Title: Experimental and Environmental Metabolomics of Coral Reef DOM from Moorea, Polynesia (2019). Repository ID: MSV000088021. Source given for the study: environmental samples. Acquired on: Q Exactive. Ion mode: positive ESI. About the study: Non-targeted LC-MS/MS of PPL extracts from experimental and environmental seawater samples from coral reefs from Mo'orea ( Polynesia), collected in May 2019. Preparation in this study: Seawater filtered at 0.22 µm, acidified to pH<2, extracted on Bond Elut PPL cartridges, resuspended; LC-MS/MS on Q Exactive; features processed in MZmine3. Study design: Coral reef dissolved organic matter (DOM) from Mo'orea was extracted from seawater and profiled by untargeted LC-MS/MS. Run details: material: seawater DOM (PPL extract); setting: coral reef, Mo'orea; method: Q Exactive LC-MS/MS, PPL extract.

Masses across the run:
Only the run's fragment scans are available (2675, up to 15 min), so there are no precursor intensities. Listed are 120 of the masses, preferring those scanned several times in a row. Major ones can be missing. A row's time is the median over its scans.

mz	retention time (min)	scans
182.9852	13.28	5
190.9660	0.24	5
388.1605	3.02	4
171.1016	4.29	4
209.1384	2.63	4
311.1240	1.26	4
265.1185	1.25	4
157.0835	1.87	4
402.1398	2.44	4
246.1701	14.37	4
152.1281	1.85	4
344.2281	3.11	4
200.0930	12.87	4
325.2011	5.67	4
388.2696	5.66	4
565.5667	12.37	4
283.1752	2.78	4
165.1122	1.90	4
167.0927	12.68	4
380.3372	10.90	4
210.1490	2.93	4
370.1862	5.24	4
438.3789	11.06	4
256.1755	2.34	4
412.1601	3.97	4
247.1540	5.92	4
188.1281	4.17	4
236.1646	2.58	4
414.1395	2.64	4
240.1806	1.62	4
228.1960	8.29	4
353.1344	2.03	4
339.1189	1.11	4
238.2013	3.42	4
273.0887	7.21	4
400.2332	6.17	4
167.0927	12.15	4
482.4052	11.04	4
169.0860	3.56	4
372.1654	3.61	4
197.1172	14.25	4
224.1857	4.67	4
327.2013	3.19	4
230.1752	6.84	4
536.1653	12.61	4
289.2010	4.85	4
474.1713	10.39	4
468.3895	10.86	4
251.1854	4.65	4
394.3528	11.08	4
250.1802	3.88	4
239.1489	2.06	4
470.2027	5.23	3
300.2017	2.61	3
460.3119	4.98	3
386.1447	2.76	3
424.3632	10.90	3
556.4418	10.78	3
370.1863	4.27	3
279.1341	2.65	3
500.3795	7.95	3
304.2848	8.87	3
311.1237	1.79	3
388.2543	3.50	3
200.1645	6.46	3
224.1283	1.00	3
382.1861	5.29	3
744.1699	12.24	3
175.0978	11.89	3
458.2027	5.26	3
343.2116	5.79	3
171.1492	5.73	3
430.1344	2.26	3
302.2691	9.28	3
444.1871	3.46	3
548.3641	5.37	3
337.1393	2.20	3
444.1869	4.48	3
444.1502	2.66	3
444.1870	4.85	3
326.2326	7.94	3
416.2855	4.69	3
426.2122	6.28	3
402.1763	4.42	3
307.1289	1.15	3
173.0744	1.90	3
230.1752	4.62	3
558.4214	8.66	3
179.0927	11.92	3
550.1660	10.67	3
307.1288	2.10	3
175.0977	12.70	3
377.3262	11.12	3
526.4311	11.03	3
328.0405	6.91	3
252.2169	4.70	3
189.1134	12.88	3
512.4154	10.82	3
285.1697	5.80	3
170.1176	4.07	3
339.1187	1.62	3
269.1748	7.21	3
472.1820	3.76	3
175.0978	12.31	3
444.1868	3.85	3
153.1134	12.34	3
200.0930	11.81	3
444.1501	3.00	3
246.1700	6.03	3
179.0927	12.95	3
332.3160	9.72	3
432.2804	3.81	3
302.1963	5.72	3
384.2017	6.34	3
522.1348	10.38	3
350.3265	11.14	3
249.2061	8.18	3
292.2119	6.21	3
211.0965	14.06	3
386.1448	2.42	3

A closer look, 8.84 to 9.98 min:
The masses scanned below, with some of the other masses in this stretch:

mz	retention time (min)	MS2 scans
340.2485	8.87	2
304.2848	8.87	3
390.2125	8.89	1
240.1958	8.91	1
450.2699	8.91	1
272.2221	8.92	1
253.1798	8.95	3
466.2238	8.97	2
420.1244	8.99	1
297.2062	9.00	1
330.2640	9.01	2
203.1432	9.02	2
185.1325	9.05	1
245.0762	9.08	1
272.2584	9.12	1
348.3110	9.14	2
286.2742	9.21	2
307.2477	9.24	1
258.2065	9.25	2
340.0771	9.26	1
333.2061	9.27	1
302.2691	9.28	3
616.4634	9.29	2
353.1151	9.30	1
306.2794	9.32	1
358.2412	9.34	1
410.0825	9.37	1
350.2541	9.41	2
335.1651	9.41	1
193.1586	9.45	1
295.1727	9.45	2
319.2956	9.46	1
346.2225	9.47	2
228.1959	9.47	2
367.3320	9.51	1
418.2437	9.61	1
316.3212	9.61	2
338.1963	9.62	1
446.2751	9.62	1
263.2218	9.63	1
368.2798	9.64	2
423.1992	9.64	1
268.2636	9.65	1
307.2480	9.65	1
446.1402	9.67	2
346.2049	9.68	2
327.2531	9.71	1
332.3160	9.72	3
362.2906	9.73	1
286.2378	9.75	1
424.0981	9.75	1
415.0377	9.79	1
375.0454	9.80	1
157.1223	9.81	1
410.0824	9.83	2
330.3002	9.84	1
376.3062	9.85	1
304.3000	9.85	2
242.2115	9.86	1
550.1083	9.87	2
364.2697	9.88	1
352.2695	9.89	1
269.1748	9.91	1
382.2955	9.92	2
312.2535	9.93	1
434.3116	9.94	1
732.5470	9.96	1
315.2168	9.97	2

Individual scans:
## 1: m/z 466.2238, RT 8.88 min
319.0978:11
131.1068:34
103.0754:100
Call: Fragments with one fitting formula: 131.1068 C7H15O2+, 103.0754 C5H11O2+. Candidate ion formulas, none certain: C22H37NNaO6S+, score 0.26. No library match.

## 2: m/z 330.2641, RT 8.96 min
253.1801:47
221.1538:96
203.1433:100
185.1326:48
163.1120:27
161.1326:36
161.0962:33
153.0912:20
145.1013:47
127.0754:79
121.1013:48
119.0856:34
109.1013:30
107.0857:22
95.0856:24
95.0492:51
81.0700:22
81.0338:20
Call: C18H36NO4+; most likely C18H32O4 as [M+NH4]+. No structure assigned. This scan alone may not settle the call. (p = 0.84).
Peaks: m/z 81.0338 C5H5O+ | m/z 81.0700 C6H9+ | m/z 95.0492 C6H7O+ | m/z 95.0856 C7H11+ | m/z 107.0857 C8H11+ | m/z 109.1013 C8H13+ | m/z 119.0856 C9H11+ | m/z 121.1013 C9H13+ | m/z 127.0754 C7H11O2+ | m/z 145.1013 C11H13+ | m/z 153.0912 C9H13O2+ | m/z 161.0962 C11H13O+ | m/z 161.1326 C12H17+ | m/z 163.1120 C11H15O+ | m/z 253.1801 C15H25O3+

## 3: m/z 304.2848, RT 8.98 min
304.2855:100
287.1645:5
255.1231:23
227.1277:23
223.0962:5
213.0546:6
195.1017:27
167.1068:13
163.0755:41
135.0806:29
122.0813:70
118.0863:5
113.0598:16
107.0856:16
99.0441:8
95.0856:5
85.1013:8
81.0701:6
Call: C17H38NO3+; most likely C17H37NO3 as [M+H]+. No structure assigned.

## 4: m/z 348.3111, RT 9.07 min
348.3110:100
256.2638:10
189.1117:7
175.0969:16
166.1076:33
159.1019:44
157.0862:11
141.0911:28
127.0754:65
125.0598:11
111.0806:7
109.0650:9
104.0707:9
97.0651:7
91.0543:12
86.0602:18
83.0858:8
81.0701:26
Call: Tentative composition C19H42NO4+. (p = 0.72).
Peaks: m/z 81.0701 C6H9+ | m/z 83.0858 C6H11+ | m/z 86.0602 C4H8NO+ | m/z 91.0543 C7H7+ | m/z 97.0651 C6H9O+ | m/z 104.0707 C4H10NO2+ | m/z 109.0650 C7H9O+ | m/z 111.0806 C7H11O+ | m/z 125.0598 C7H9O2+ | m/z 127.0754 C7H11O2+ | m/z 141.0911 C8H13O2+ | m/z 157.0862 C8H13O3+ | m/z 159.1019 C8H15O3+ | m/z 166.1076 C6H16NO4+ | m/z 175.0969 C8H15O4+ | m/z 189.1117 C9H17O4+ | m/z 256.2638 C16H34NO+ | m/z 348.3110 C19H42NO4+ (precursor)

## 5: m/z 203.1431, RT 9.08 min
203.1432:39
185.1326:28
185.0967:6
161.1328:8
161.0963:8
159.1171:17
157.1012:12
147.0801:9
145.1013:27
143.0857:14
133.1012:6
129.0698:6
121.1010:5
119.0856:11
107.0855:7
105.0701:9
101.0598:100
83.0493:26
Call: Composition C14H19O+; not identified further. (p = 1.00).
Peaks: m/z 83.0493 C5H7O+ | m/z 105.0701 C8H9+ | m/z 107.0855 C8H11+ | m/z 119.0856 C9H11+ | m/z 121.1010 C9H13+ | m/z 129.0698 C10H9+ | m/z 133.1012 C10H13+ | m/z 143.0857 C11H11+ | m/z 145.1013 C11H13+ | m/z 147.0801 C10H11O+ | m/z 157.1012 C12H13+ | m/z 159.1171 C12H15+ | m/z 161.0963 C11H13O+ | m/z 161.1328 C12H17+ | m/z 185.1326 C14H17+ | m/z 203.1432 C14H19O+ (precursor)

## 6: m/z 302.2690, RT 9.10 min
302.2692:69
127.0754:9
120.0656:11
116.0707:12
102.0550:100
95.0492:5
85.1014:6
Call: [M+H]+ of C17H35NO3; a weak lead is CCCCCCCCCCCCCNC(C(=O)O)C(C)O or something close to it. (p = 0.62).
Peaks: m/z 85.1014 C6H13+ | m/z 95.0492 C6H7O+ | m/z 102.0550 C4H8NO2+ | m/z 116.0707 C5H10NO2+ | m/z 120.0656 C4H10NO3+ | m/z 127.0754 C7H11O2+ | m/z 302.2692 C17H36NO3+ (precursor)

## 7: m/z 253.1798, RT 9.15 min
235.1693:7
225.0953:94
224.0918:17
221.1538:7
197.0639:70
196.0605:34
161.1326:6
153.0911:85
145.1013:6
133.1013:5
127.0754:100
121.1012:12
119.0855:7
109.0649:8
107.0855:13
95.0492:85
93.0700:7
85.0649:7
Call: C15H25O3+; most likely C15H24O3 as [M+H]+. No structure assigned. (p = 0.71).
Peaks: m/z 85.0649 C5H9O+ | m/z 93.0700 C7H9+ | m/z 95.0492 C6H7O+ | m/z 107.0855 C8H11+ | m/z 109.0649 C7H9O+ | m/z 119.0855 C9H11+ | m/z 121.1012 C9H13+ | m/z 127.0754 C7H11O2+ | m/z 133.1013 C10H13+ | m/z 153.0911 C9H13O2+ | m/z 161.1326 C12H17+ | m/z 221.1538 C14H21O2+ | m/z 235.1693 C15H23O2+

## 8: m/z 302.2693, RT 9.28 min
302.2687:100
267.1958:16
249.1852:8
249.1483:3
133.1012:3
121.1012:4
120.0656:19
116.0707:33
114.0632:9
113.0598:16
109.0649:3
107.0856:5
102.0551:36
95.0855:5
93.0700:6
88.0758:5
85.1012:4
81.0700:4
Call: Likely CCCCCCCCCCCCCNC(C(=O)O)C(C)O or a close isomer (C17H35NO3, [M+H]+). (p = 0.75).
Peaks: m/z 81.0700 C6H9+ | m/z 85.1012 C6H13+ | m/z 88.0758 C4H10NO+ | m/z 93.0700 C7H9+ | m/z 95.0855 C7H11+ | m/z 102.0551 C4H8NO2+ | m/z 107.0856 C8H11+ | m/z 109.0649 C7H9O+ | m/z 113.0598 C6H9O2+ | m/z 116.0707 C5H10NO2+ | m/z 120.0656 C4H10NO3+ | m/z 121.1012 C9H13+ | m/z 133.1012 C10H13+ | m/z 302.2687 C17H36NO3+ (precursor)

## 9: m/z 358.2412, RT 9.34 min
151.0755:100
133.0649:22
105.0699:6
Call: Best formula C19H35NO3S as [M+H]+; not identified further.
Peaks: m/z 105.0699 C8H9+ | m/z 133.0649 C9H9O+ | m/z 151.0755 C9H11O2+

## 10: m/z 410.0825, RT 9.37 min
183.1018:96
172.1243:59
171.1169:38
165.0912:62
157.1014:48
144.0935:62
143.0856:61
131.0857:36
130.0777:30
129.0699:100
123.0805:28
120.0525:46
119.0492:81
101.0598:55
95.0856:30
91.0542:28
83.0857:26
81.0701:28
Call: Fragments with one fitting formula: 171.1169 C13H15+, 165.0912 C10H13O2+, 157.1014 C12H13+, 143.0856 C11H11+, 131.0857 C10H11+, 129.0699 C10H9+, 123.0805 C8H11O+, 101.0598 C5H9O2+, 95.0856 C7H11+, 91.0542 C7H7+, 83.0857 C6H11+, 81.0701 C6H9+. Often a marker: 91.0542 (benzyl or tropylium); isomers are possible. Candidate ion formulas, none certain: C16H16N3O10+, score 0.38. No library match.

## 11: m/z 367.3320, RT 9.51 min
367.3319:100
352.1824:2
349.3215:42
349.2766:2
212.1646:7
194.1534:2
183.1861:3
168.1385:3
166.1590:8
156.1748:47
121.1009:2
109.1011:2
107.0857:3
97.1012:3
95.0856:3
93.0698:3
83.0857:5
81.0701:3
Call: Composition C22H43N2O2+; not identified further. (p = 0.99).
Peaks: m/z 81.0701 C6H9+ | m/z 83.0857 C6H11+ | m/z 93.0698 C7H9+ | m/z 95.0856 C7H11+ | m/z 97.1012 C7H13+ | m/z 107.0857 C8H11+ | m/z 109.1011 C8H13+ | m/z 121.1009 C9H13+ | m/z 156.1748 C10H22N+ | m/z 166.1590 C11H20N+ | m/z 168.1385 C10H18NO+ | m/z 183.1861 C11H23N2+ | m/z 194.1534 C12H20NO+ | m/z 212.1646 C12H22NO2+ | m/z 349.3215 C22H41N2O+ | m/z 367.3319 C22H43N2O2+ (precursor)

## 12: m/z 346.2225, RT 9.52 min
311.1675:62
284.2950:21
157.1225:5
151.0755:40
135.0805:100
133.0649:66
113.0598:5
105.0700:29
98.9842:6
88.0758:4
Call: Tentative composition C17H32NO6+. This scan alone may not settle the call. (p = 0.86).
Peaks: m/z 105.0700 C8H9+ | m/z 113.0598 C6H9O2+ | m/z 133.0649 C9H9O+ | m/z 135.0805 C9H11O+ | m/z 151.0755 C9H11O2+ | m/z 157.1225 C9H17O2+

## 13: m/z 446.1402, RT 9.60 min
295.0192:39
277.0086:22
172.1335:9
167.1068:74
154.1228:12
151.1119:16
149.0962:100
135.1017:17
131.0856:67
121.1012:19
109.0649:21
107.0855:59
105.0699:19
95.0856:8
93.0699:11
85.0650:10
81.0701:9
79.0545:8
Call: Fragments with one fitting formula: 172.1335 C9H18NO2+, 167.1068 C10H15O2+, 154.1228 C9H16NO+, 151.1119 C10H15O+, 149.0962 C10H13O+, 135.1017 C6H15O3+, 131.0856 C10H11+, 121.1012 C9H13+, 109.0649 C7H9O+, 107.0855 C8H11+, 105.0699 C8H9+, 95.0856 C7H11+, 93.0699 C7H9+, 85.0650 C5H9O+, 81.0701 C6H9+, 79.0545 C6H7+. No formula scored well. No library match.

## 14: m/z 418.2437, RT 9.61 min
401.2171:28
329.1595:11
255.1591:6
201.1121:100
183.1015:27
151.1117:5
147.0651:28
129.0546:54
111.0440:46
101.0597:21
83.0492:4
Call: Formula C20H32O8, ion [M+NH4]+. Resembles (AA-BD)2 cylic (O=C1CCCCC(=O)OCCCCOC(=O)CCCCC(=O)OCCCCO1) but not peak for peak; possibly an isomer.
Peaks: m/z 83.0492 C5H7O+ | m/z 101.0597 C5H9O2+ | m/z 111.0440 C6H7O2+ | m/z 129.0546 C6H9O3+ | m/z 147.0651 C6H11O4+ | m/z 183.1015 C10H15O3+ | m/z 201.1121 C10H17O4+ | m/z 255.1591 C14H23O4+ | m/z 401.2171 C20H33O8+

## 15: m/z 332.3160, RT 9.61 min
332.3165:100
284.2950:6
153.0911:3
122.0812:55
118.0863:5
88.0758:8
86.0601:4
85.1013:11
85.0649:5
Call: Tentative composition C19H42NO3+. (p = 0.67).
Peaks: m/z 85.0649 C5H9O+ | m/z 85.1013 C6H13+ | m/z 86.0601 C4H8NO+ | m/z 88.0758 C4H10NO+ | m/z 118.0863 C5H12NO2+ | m/z 122.0812 C4H12NO3+ | m/z 284.2950 C18H38NO+ | m/z 332.3165 C19H42NO3+ (precursor)

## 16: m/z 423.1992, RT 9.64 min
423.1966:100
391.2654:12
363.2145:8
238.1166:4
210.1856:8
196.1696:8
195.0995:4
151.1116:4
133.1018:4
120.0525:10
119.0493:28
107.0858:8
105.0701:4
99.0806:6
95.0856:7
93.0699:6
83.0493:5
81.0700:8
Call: Appears at about the same time as scan 14, and the two masses fit one molecule, C20H32O8, as [M+NH4]+ there and [M+Na]+ here. The ion is then C20H32NaO8+.
Peaks: m/z 81.0700 C6H9+ | m/z 83.0493 C5H7O+ | m/z 93.0699 C7H9+ | m/z 95.0856 C7H11+ | m/z 99.0806 C6H11O+ | m/z 105.0701 C8H9+ | m/z 107.0858 C8H11+ | m/z 119.0493 C8H7O+ | m/z 133.1018 C10H13+ | m/z 151.1116 C10H15O+ | m/z 195.0995 C9H16NaO3+ | m/z 423.1966 C20H32NaO8+ (precursor)

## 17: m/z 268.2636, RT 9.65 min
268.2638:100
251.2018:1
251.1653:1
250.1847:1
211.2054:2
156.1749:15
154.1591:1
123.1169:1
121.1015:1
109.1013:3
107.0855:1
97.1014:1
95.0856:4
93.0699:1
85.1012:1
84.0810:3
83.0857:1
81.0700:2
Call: Composition C17H34NO+; not identified further. (p = 1.00).
Peaks: m/z 81.0700 C6H9+ | m/z 83.0857 C6H11+ | m/z 84.0810 C5H10N+ | m/z 85.1012 C6H13+ | m/z 93.0699 C7H9+ | m/z 95.0856 C7H11+ | m/z 97.1014 C7H13+ | m/z 107.0855 C8H11+ | m/z 109.1013 C8H13+ | m/z 121.1015 C9H13+ | m/z 123.1169 C9H15+ | m/z 154.1591 C10H20N+ | m/z 156.1749 C10H22N+ | m/z 211.2054 C14H27O+ | m/z 268.2638 C17H34NO+ (precursor)

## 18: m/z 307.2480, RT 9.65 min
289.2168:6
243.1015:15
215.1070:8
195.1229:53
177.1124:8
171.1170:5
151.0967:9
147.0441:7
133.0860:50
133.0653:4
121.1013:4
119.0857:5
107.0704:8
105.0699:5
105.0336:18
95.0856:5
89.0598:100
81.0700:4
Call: C16H35O5+; most likely C16H34O5 as [M+H]+. No structure assigned. (p = 0.99). Class: Organooxygen compounds.
Structure candidates for C16H34O5 [M+H]+, most likely first: CCCCCCCCOCCOCCOCCOCCO (28%) | other (72%)
Peaks: m/z 81.0700 C6H9+ | m/z 89.0598 C4H9O2+ | m/z 95.0856 C7H11+ | m/z 105.0699 C8H9+ | m/z 107.0704 C4H11O3+ | m/z 119.0857 C9H11+ | m/z 121.1013 C9H13+ | m/z 133.0860 C6H13O3+ | m/z 151.0967 C6H15O4+ | m/z 177.1124 C8H17O4+ | m/z 195.1229 C8H19O5+

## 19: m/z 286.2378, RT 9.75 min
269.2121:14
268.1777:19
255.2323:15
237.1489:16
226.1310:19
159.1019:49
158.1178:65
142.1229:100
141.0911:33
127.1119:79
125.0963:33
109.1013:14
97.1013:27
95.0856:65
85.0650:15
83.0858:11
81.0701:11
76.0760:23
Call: Composition C16H32NO3+; not identified further. (p = 0.97).
Peaks: m/z 81.0701 C6H9+ | m/z 83.0858 C6H11+ | m/z 85.0650 C5H9O+ | m/z 95.0856 C7H11+ | m/z 97.1013 C7H13+ | m/z 109.1013 C8H13+ | m/z 125.0963 C8H13O+ | m/z 127.1119 C8H15O+ | m/z 141.0911 C8H13O2+ | m/z 158.1178 C8H16NO2+ | m/z 159.1019 C8H15O3+ | m/z 269.2121 C16H29O3+

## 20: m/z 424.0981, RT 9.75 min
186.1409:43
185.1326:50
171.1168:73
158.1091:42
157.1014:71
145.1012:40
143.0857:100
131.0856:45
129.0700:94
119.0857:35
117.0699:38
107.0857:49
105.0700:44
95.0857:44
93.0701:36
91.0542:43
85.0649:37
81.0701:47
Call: Fragments with one fitting formula: 171.1168 C13H15+, 157.1014 C12H13+, 145.1012 C11H13+, 143.0857 C11H11+, 131.0856 C10H11+, 129.0700 C10H9+, 119.0857 C9H11+, 117.0699 C9H9+, 107.0857 C8H11+, 105.0700 C8H9+, 95.0857 C7H11+, 93.0701 C7H9+, 91.0542 C7H7+, 85.0649 C5H9O+, 81.0701 C6H9+. Often a marker: 91.0542 (benzyl or tropylium); isomers are possible. Candidate ion formulas, none certain: C17H18N3O10+, score 0.33; C13H24NNaO11P+, score 0.13. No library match.

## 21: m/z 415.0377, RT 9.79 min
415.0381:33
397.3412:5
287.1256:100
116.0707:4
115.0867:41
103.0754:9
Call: Fragments with one fitting formula: 115.0867 C5H11N2O+, 103.0754 C5H11O2+. No formula scored well. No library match.

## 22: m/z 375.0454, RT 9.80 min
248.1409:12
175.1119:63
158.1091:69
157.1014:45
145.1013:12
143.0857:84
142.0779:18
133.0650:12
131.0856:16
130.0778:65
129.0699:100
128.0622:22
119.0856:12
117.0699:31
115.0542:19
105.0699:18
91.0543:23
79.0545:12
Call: Fragments with one fitting formula: 157.1014 C12H13+, 145.1013 C11H13+, 143.0857 C11H11+, 131.0856 C10H11+, 129.0699 C10H9+, 119.0856 C9H11+, 117.0699 C9H9+, 115.0542 C9H7+, 105.0699 C8H9+, 91.0543 C7H7+, 79.0545 C6H7+. Often a marker: 91.0543 (benzyl or tropylium); isomers are possible. Candidate ion formulas, none certain: C12H17NaO10P+, score 0.18; C18H16O5PS+, score 0.14. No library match.

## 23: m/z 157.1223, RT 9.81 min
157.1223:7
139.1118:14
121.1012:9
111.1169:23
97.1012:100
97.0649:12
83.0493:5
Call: C9H17O2+; most likely C9H16O2 as [M+H]+. No structure assigned. (p = 0.98). Class: Lactones.
Structure candidates for C9H16O2 [M+H]+, most likely first: 3-Methyl-4-octanolide, CCCCC1OC(=O)CC1C (15%) | 4,4-dimethyl-5-propan-2-yloxolan-2-one, CC(C)C1OC(=O)CC1(C)C (6%) | 4-butyl-4-methyloxolan-2-one, CCCCC1(C)COC(=O)C1 (5%) | other (74%)
Peaks: m/z 83.0493 C5H7O+ | m/z 97.0649 C6H9O+ | m/z 97.1012 C7H13+ | m/z 111.1169 C8H15+ | m/z 121.1012 C9H13+ | m/z 139.1118 C9H15O+ | m/z 157.1223 C9H17O2+ (precursor)

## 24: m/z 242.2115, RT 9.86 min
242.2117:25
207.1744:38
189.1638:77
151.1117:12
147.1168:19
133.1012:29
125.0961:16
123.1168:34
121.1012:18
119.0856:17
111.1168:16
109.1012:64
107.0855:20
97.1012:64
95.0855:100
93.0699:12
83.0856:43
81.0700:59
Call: Composition C14H28NO2+; not identified further. (p = 1.00).
Peaks: m/z 81.0700 C6H9+ | m/z 83.0856 C6H11+ | m/z 93.0699 C7H9+ | m/z 95.0855 C7H11+ | m/z 97.1012 C7H13+ | m/z 107.0855 C8H11+ | m/z 109.1012 C8H13+ | m/z 111.1168 C8H15+ | m/z 119.0856 C9H11+ | m/z 121.1012 C9H13+ | m/z 123.1168 C9H15+ | m/z 125.0961 C8H13O+ | m/z 133.1012 C10H13+ | m/z 147.1168 C11H15+ | m/z 189.1638 C14H21+ | m/z 207.1744 C14H23O+ | m/z 242.2117 C14H28NO2+ (precursor)

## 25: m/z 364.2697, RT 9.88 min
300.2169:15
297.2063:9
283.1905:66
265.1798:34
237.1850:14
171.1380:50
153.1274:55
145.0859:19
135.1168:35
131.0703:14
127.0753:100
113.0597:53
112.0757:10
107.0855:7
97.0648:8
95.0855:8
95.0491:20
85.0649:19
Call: C18H38NO6+; most likely C18H34O6 as [M+NH4]+. No structure assigned. (p = 0.98).
Peaks: m/z 85.0649 C5H9O+ | m/z 95.0491 C6H7O+ | m/z 95.0855 C7H11+ | m/z 97.0648 C6H9O+ | m/z 107.0855 C8H11+ | m/z 113.0597 C6H9O2+ | m/z 127.0753 C7H11O2+ | m/z 131.0703 C6H11O3+ | m/z 135.1168 C10H15+ | m/z 145.0859 C7H13O3+ | m/z 153.1274 C10H17O+ | m/z 171.1380 C10H19O2+ | m/z 237.1850 C15H25O2+ | m/z 265.1798 C16H25O3+ | m/z 283.1905 C16H27O4+ | m/z 297.2063 C17H29O4+ | m/z 300.2169 C16H30NO4+

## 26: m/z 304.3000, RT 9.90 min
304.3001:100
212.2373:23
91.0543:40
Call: [M]+ of C21H38N: Benzododecinium, CCCCCCCCCCCC[N+](C)(C)Cc1ccccc1, or an isomer much like it. (p = 0.97). Class: Benzene and substituted derivatives.
Peaks: m/z 91.0543 C7H7+ | m/z 212.2373 C14H30N+ | m/z 304.3001 C21H38N+ (precursor)

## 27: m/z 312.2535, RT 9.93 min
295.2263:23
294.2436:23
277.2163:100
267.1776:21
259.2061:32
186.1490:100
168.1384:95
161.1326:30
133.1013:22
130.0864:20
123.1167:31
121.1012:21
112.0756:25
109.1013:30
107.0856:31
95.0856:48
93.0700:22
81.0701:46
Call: Composition C18H34NO3+; not identified further. (p = 0.99).
Peaks: m/z 81.0701 C6H9+ | m/z 93.0700 C7H9+ | m/z 95.0856 C7H11+ | m/z 107.0856 C8H11+ | m/z 109.1013 C8H13+ | m/z 121.1012 C9H13+ | m/z 123.1167 C9H15+ | m/z 133.1013 C10H13+ | m/z 161.1326 C12H17+ | m/z 168.1384 C10H18NO+ | m/z 186.1490 C10H20NO2+ | m/z 259.2061 C18H27O+ | m/z 277.2163 C18H29O2+ | m/z 294.2436 C18H32NO2+ | m/z 295.2263 C18H31O3+

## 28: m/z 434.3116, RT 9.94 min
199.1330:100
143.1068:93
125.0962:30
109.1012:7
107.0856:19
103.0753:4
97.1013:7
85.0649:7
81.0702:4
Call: C22H44NO7+; most likely C22H40O7 as [M+NH4]+. No structure assigned. (p = 0.90).
Peaks: m/z 81.0702 C6H9+ | m/z 85.0649 C5H9O+ | m/z 97.1013 C7H13+ | m/z 103.0753 C5H11O2+ | m/z 107.0856 C8H11+ | m/z 109.1012 C8H13+ | m/z 125.0962 C8H13O+ | m/z 143.1068 C8H15O2+ | m/z 199.1330 C11H19O3+

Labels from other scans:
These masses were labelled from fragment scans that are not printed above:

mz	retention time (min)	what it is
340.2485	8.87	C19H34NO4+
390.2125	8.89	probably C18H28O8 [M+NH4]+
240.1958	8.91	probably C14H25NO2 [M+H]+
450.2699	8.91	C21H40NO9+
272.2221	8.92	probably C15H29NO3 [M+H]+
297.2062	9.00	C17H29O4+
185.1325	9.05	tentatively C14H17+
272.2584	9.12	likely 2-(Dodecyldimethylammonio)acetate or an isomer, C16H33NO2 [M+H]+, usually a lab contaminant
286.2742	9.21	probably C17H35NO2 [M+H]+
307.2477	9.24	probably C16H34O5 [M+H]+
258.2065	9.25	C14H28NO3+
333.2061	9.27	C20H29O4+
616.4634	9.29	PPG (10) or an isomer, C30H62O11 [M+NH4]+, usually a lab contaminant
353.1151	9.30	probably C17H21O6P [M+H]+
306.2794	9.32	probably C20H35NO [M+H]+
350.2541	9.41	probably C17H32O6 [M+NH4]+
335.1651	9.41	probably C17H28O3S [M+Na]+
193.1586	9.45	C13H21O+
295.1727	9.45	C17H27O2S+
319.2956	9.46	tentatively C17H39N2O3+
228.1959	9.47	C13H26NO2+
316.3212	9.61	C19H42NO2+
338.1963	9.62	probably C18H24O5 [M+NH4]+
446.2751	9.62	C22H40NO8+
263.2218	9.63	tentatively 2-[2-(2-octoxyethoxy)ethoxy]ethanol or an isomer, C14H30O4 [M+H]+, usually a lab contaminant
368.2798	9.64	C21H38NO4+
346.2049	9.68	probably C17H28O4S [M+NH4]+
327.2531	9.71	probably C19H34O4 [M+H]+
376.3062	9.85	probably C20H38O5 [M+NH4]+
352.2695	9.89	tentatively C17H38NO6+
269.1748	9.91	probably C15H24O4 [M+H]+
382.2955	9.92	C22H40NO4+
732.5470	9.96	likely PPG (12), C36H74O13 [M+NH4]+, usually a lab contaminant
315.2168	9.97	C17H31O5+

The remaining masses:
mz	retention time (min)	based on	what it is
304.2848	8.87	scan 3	probably C17H37NO3 [M+H]+
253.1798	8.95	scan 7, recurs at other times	probably C15H24O3 [M+H]+ (perhaps background, or a peak's tail)
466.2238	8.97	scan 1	no label
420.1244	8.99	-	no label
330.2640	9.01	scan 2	probably C18H32O4 [M+NH4]+
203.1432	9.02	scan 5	C14H19O+
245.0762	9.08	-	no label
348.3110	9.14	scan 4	tentatively C19H42NO4+
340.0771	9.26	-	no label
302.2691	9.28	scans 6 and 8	likely CCCCCCCCCCCCCNC(C(=O)O)C(C)O or an isomer, C17H35NO3 [M+H]+
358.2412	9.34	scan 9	probably C19H35NO3S [M+H]+
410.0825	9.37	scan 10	no label
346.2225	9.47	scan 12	tentatively C17H32NO6+
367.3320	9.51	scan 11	C22H43N2O2+
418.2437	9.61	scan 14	tentatively (AA-BD)2 cylic or an isomer, C20H32O8 [M+NH4]+, usually a lab contaminant
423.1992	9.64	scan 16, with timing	probably [M+Na]+ of the molecule that gives 418.2437 (tentatively (AA-BD)2 cylic or an isomer), usually a lab contaminant
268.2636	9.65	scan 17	C17H34NO+
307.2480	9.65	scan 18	probably C16H34O5 [M+H]+
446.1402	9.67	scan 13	no label
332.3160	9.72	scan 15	tentatively C19H42NO3+
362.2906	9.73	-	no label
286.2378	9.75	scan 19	C16H32NO3+
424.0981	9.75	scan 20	no label
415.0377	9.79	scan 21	no label
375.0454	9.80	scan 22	no label
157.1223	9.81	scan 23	probably C9H16O2 [M+H]+
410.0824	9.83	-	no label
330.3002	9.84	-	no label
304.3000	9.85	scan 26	Benzododecinium or an isomer, C21H38N [M]+, usually a lab contaminant
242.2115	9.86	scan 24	C14H28NO2+
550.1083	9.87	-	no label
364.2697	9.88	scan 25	probably C18H34O6 [M+NH4]+
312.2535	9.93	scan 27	C18H34NO3+
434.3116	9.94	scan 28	probably C22H40O7 [M+NH4]+

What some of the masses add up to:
- At 9.61 min, 2 masses probably come from one molecule, tentatively (AA-BD)2 cylic or an isomer (C20H32O8), usually a lab contaminant: 418.2437 [M+NH4]+ and 423.1992 [M+Na]+.